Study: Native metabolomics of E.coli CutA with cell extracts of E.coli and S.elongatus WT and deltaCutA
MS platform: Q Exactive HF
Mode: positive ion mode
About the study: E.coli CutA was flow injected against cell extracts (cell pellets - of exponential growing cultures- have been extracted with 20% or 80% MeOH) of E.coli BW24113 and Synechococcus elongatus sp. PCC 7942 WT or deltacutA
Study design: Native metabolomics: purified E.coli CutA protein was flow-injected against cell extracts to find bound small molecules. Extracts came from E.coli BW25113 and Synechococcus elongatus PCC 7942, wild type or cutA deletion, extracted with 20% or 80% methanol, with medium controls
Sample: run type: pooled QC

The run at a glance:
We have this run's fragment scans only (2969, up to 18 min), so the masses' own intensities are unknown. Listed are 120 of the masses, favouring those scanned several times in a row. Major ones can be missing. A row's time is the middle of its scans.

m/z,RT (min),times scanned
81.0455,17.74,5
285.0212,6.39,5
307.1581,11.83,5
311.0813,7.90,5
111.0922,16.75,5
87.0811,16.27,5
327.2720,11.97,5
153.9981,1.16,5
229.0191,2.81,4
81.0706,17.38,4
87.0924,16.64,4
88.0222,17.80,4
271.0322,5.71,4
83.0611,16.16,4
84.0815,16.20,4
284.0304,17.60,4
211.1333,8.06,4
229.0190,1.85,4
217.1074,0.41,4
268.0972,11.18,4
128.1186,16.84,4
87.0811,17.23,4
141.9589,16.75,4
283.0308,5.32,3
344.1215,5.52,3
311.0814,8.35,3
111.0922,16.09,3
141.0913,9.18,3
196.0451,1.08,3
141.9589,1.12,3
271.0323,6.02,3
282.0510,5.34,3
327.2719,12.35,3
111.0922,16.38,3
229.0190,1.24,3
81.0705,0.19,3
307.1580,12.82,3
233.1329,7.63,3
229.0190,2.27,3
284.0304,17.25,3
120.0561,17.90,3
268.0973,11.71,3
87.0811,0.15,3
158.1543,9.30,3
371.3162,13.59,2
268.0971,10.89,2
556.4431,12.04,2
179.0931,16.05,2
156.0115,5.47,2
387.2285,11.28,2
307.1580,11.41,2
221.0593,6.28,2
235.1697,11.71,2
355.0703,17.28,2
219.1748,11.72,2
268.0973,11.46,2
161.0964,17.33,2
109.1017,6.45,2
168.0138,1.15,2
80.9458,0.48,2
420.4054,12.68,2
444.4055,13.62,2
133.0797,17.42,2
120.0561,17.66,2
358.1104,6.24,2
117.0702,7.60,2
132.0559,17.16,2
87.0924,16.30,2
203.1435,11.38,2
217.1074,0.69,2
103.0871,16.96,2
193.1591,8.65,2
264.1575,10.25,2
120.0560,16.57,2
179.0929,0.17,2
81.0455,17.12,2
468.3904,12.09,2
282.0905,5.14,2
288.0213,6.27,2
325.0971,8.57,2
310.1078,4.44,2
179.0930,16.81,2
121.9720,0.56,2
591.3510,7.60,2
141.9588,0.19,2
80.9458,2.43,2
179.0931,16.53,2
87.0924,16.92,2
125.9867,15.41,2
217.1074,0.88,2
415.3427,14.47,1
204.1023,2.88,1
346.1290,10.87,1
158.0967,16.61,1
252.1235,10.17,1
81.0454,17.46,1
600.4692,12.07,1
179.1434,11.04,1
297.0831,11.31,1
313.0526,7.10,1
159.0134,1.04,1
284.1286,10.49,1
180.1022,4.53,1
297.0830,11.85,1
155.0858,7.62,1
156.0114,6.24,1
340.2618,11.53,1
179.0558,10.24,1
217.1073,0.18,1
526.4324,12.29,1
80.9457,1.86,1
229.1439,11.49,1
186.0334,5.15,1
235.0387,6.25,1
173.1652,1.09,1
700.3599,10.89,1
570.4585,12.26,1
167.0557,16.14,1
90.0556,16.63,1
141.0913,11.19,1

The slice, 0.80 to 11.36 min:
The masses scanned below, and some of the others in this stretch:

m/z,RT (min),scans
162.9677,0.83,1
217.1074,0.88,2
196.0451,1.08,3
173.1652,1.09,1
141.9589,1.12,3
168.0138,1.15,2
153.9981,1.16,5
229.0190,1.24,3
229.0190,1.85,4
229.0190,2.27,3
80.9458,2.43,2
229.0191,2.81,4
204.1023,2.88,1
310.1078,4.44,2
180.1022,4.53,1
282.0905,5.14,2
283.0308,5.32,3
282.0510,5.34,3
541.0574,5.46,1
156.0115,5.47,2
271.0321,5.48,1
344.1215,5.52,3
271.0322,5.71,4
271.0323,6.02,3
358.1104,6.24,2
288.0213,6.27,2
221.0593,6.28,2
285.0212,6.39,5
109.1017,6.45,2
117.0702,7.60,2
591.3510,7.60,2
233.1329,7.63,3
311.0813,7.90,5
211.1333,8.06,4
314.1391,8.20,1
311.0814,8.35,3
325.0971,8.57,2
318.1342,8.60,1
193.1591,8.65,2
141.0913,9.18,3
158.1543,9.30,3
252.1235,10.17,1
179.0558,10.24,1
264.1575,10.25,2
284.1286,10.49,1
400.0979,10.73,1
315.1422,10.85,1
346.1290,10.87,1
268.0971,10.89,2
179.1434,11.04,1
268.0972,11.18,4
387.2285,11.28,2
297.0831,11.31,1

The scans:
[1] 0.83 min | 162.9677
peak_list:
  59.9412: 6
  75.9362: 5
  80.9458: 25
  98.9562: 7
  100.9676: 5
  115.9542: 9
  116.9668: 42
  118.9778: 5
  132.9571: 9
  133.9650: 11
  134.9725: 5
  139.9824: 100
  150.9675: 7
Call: Reads as inorganic or metal-containing ion. Estimated probability 0.80.

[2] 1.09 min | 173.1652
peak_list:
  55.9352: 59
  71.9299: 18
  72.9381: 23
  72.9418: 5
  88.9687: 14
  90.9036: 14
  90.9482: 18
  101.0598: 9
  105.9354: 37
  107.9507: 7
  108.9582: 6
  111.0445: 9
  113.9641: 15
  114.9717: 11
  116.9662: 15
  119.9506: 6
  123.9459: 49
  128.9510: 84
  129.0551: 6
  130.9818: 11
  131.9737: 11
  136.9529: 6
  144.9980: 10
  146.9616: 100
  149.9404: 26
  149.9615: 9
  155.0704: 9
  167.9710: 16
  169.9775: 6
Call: Ion formula probably C9H21N2O+. Another ion of the same compound would help confirm this. Much of the strong signal is not assigned to this ion.

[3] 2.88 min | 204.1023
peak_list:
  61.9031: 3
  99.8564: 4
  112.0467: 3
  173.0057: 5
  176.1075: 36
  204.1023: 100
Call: Ion C12H14NO2+, likely [M+H]+ of C12H13NO2; structure open. Estimated probability 0.78.
Assigned peaks:
176.1075 = C11H14NO+ (loss of CO)
204.1023 = C12H14NO2+ (precursor)

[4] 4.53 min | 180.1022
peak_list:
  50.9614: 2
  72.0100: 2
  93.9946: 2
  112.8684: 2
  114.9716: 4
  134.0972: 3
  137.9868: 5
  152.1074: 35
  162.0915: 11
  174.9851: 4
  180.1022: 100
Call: Ion C10H14NO2+, likely [M+H]+ of C10H13NO2; structure open. Estimated probability 0.85.
Assigned peaks:
134.0972 = C9H12N+ (loss of CH2O2)
152.1074 = C9H14NO+ (loss of CO)
162.0915 = C10H12NO+ (loss of H2O)
180.1022 = C10H14NO2+ (precursor)

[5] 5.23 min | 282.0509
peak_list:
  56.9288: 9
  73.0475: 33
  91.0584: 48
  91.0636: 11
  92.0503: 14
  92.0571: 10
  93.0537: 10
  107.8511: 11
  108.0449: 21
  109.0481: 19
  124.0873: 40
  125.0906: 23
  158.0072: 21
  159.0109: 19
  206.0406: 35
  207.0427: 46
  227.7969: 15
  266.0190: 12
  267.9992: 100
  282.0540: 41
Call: Low-mass fragments fit 124.0873 C6H10N3+, 108.0449 C6H6NO+. Formula: undetermined. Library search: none.

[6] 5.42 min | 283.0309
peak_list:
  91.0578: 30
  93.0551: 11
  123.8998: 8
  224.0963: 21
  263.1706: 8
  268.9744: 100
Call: Reads as inorganic or metal-containing ion. A better scan would help confirm this. Estimated probability 0.78.

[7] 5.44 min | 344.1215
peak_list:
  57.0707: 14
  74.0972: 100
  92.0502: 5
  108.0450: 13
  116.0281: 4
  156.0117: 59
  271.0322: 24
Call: Low-mass fragments fit 108.0450 C6H6NO+, 92.0502 C6H6N+, 74.0972 C4H12N+. Formula: undetermined. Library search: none.

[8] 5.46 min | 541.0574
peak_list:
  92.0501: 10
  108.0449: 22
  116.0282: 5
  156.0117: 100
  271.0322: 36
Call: Low-mass fragments fit 108.0449 C6H6NO+, 92.0501 C6H6N+. Formula: undetermined. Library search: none.

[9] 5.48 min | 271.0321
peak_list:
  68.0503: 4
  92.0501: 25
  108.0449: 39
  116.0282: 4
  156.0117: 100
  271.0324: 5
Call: Putatively sulfamethizole (C9H10N4O2S2, [M+H]+): Cc1nnc(NS(=O)(=O)c2ccc(N)cc2)s1. (Benzene and substituted derivatives).
Assigned peaks:
68.0503 = C4H6N+
92.0501 = C6H6N+ from *c1ccc(N)cc1
108.0449 = C6H6NO+ (loss of C3H5N3OS2)
116.0282 = C3H6N3S+ (loss of C6H5NO2S)
156.0117 = C6H6NO2S+ from *S(=O)(=O)c1ccc(N)cc1
271.0324 = C9H11N4O2S2+ (precursor)

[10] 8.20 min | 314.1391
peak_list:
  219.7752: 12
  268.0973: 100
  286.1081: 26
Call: Mass differences fit C2H4 to 286.1081, C2H6O to 268.0973. Candidate ion formulas, none certain: C18H20NO4+ 0.93. The first would be C18H19NO4 as [M+H]+. Assuming C18H20NO4+: fragments: 286.1081 C16H16NO4+, 268.0973 C16H14NO3+. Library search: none.

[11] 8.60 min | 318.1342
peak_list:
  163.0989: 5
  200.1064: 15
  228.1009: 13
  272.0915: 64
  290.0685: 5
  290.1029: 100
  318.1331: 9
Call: Ion C17H20NO5+, likely [M+H]+ of C17H19NO5; structure open. Estimated probability 0.86.
Assigned peaks:
228.1009 = C11H16O5+•
290.1029 = C15H16NO5+ (loss of C2H4)
318.1331 = C17H20NO5+ (precursor)

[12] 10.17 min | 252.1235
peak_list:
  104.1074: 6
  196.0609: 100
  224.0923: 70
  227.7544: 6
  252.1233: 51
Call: Likely CCOC(=O)c1cc(C(=O)OCC)c(C)nc1C (C13H17NO4, [M+H]+). Estimated probability 0.73.
Assigned peaks:
104.1074 = C5H14NO+ (loss of C8H4O3)
196.0609 = C9H10NO4+ (loss of C4H8)
224.0923 = C11H14NO4+ (loss of C2H4)
252.1233 = C13H18NO4+ (precursor)
Structure candidates for C13H17NO4 [M+H]+, most likely first:
CCOC(=O)c1cc(C(=O)OCC)c(C)nc1C, p=0.73
other, p=0.27

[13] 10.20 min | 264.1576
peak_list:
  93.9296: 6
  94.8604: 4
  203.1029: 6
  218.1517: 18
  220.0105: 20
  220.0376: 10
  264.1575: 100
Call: Ion formula C13H23NNaO3+; adduct and structure open. A better scan would help confirm this.

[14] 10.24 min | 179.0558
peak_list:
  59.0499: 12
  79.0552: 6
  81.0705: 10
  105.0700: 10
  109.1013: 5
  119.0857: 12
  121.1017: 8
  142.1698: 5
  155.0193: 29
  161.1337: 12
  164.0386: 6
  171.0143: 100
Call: Formula: undetermined. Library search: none.

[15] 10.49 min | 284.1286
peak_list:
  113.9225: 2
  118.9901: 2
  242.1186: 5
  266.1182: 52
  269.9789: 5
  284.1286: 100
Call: Likely Coumarin 334, CC(=O)c1cc2cc3c4c(c2oc1=O)CCCN4CCC3 (C17H17NO3, [M+H]+). Estimated probability 0.81.
Assigned peaks:
242.1186 = C15H16NO2+ (loss of C2H2O)
266.1182 = C17H16NO2+ (loss of H2O)
284.1286 = C17H18NO3+ (precursor)
Structure candidates for C17H17NO3 [M+H]+, most likely first:
Coumarin 334, CC(=O)c1cc2cc3c4c(c2oc1=O)CCCN4CCC3, p=0.81
other, p=0.19

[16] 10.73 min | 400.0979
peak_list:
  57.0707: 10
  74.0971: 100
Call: Low-mass fragments fit 74.0971 C4H12N+. Candidate ion formulas, none certain: C17H23NO6PS+ 0.12. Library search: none.

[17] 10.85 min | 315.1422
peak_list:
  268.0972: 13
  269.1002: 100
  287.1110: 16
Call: Mass differences fit C2H4 to 287.1110, C2H6O to 269.1002. Candidate ion formulas, none certain: C13H24NaO7+ 0.31; C19H23O2S+ 0.12. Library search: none.

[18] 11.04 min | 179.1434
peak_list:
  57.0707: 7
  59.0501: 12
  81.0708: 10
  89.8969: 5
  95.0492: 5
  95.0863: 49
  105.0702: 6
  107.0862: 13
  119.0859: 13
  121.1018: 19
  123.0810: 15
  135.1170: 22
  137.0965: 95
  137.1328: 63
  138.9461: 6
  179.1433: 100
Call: Ion C12H19O+, likely [M+H]+ of C12H18O; structure open. Estimated probability 0.74.
Assigned peaks:
57.0707 = C4H9+ (loss of C8H10O)
59.0501 = C3H7O+ (loss of C9H12)
81.0708 = C6H9+ (loss of C6H10O)
95.0492 = C6H7O+ (loss of C6H12)
95.0863 = C7H11+ (loss of C5H8O)
105.0702 = C8H9+ (loss of C4H10O)
107.0862 = C8H11+ (loss of C4H8O)
119.0859 = C9H11+ (loss of C3H8O)
121.1018 = C9H13+ (loss of C3H6O)
123.0810 = C8H11O+ (loss of C4H8)
135.1170 = C10H15+ (loss of C2H4O)
137.0965 = C9H13O+ (loss of C3H6)
137.1328 = C10H17+ (loss of C2H2O)
179.1433 = C12H19O+ (precursor)

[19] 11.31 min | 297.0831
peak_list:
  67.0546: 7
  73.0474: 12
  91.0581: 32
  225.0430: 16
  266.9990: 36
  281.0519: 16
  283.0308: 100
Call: Likely iron adduct ion: FeC10H25O4S+. Estimated probability 0.68.

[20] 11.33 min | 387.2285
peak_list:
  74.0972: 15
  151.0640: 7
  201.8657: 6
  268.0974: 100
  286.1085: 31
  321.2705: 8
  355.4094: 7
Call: Ion formula probably C22H31N2O4+. Much of the strong signal is not assigned to this ion.

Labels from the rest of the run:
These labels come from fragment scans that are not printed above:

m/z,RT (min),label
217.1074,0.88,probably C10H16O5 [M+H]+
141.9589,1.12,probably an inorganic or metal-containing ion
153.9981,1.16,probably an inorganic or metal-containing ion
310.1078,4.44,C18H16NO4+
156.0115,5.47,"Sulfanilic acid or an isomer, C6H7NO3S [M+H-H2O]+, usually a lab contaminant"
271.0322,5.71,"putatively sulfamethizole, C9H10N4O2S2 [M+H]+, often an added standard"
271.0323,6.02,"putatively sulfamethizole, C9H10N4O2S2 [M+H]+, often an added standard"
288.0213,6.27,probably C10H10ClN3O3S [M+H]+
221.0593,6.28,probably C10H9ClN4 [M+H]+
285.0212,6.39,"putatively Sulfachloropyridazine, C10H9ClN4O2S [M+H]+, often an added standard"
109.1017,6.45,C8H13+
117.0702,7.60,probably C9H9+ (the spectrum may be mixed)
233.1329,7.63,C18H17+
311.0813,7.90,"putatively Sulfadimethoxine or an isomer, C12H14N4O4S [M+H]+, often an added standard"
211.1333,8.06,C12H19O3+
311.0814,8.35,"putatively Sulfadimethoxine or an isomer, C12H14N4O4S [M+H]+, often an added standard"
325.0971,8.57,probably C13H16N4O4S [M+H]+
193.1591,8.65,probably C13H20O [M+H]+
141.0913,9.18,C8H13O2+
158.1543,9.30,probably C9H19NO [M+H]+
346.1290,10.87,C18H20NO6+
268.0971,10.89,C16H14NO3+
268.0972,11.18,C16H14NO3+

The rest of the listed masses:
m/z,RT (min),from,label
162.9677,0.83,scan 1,probably an inorganic or metal-containing ion
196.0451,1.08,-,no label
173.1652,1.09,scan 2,tentatively C9H21N2O+ (the spectrum may be mixed)
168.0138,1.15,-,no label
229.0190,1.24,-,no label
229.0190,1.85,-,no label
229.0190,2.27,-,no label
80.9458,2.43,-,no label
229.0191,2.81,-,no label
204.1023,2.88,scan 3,probably C12H13NO2 [M+H]+
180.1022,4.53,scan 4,probably C10H13NO2 [M+H]+
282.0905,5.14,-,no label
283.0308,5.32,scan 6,probably an inorganic or metal-containing ion
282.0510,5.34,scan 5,no label
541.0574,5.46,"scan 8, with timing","probably [2M+H]+ of the molecule that gives 271.0321 (putatively sulfamethizole), often an added standard"
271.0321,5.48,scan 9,"putatively sulfamethizole, C9H10N4O2S2 [M+H]+, often an added standard"
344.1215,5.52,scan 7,no label
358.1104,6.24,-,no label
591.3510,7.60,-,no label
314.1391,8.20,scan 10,no label
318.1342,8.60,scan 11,probably C17H19NO5 [M+H]+
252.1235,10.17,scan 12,"likely CCOC(=O)c1cc(C(=O)OCC)c(C)nc1C, C13H17NO4 [M+H]+"
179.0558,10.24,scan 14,no label
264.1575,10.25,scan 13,probably C13H23NNaO3+
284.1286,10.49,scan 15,"likely Coumarin 334, C17H17NO3 [M+H]+"
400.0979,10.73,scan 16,no label
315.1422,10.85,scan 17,no label
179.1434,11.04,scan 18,probably C12H18O [M+H]+
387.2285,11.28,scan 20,tentatively C22H31N2O4+ (the spectrum may be mixed)
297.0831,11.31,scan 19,probably an iron adduct ion

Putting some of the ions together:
- At 5.48 min, 2 masses probably come from one molecule, putatively sulfamethizole (C9H10N4O2S2), often an added standard: 271.0321 [M+H]+ and 541.0574 [2M+H]+.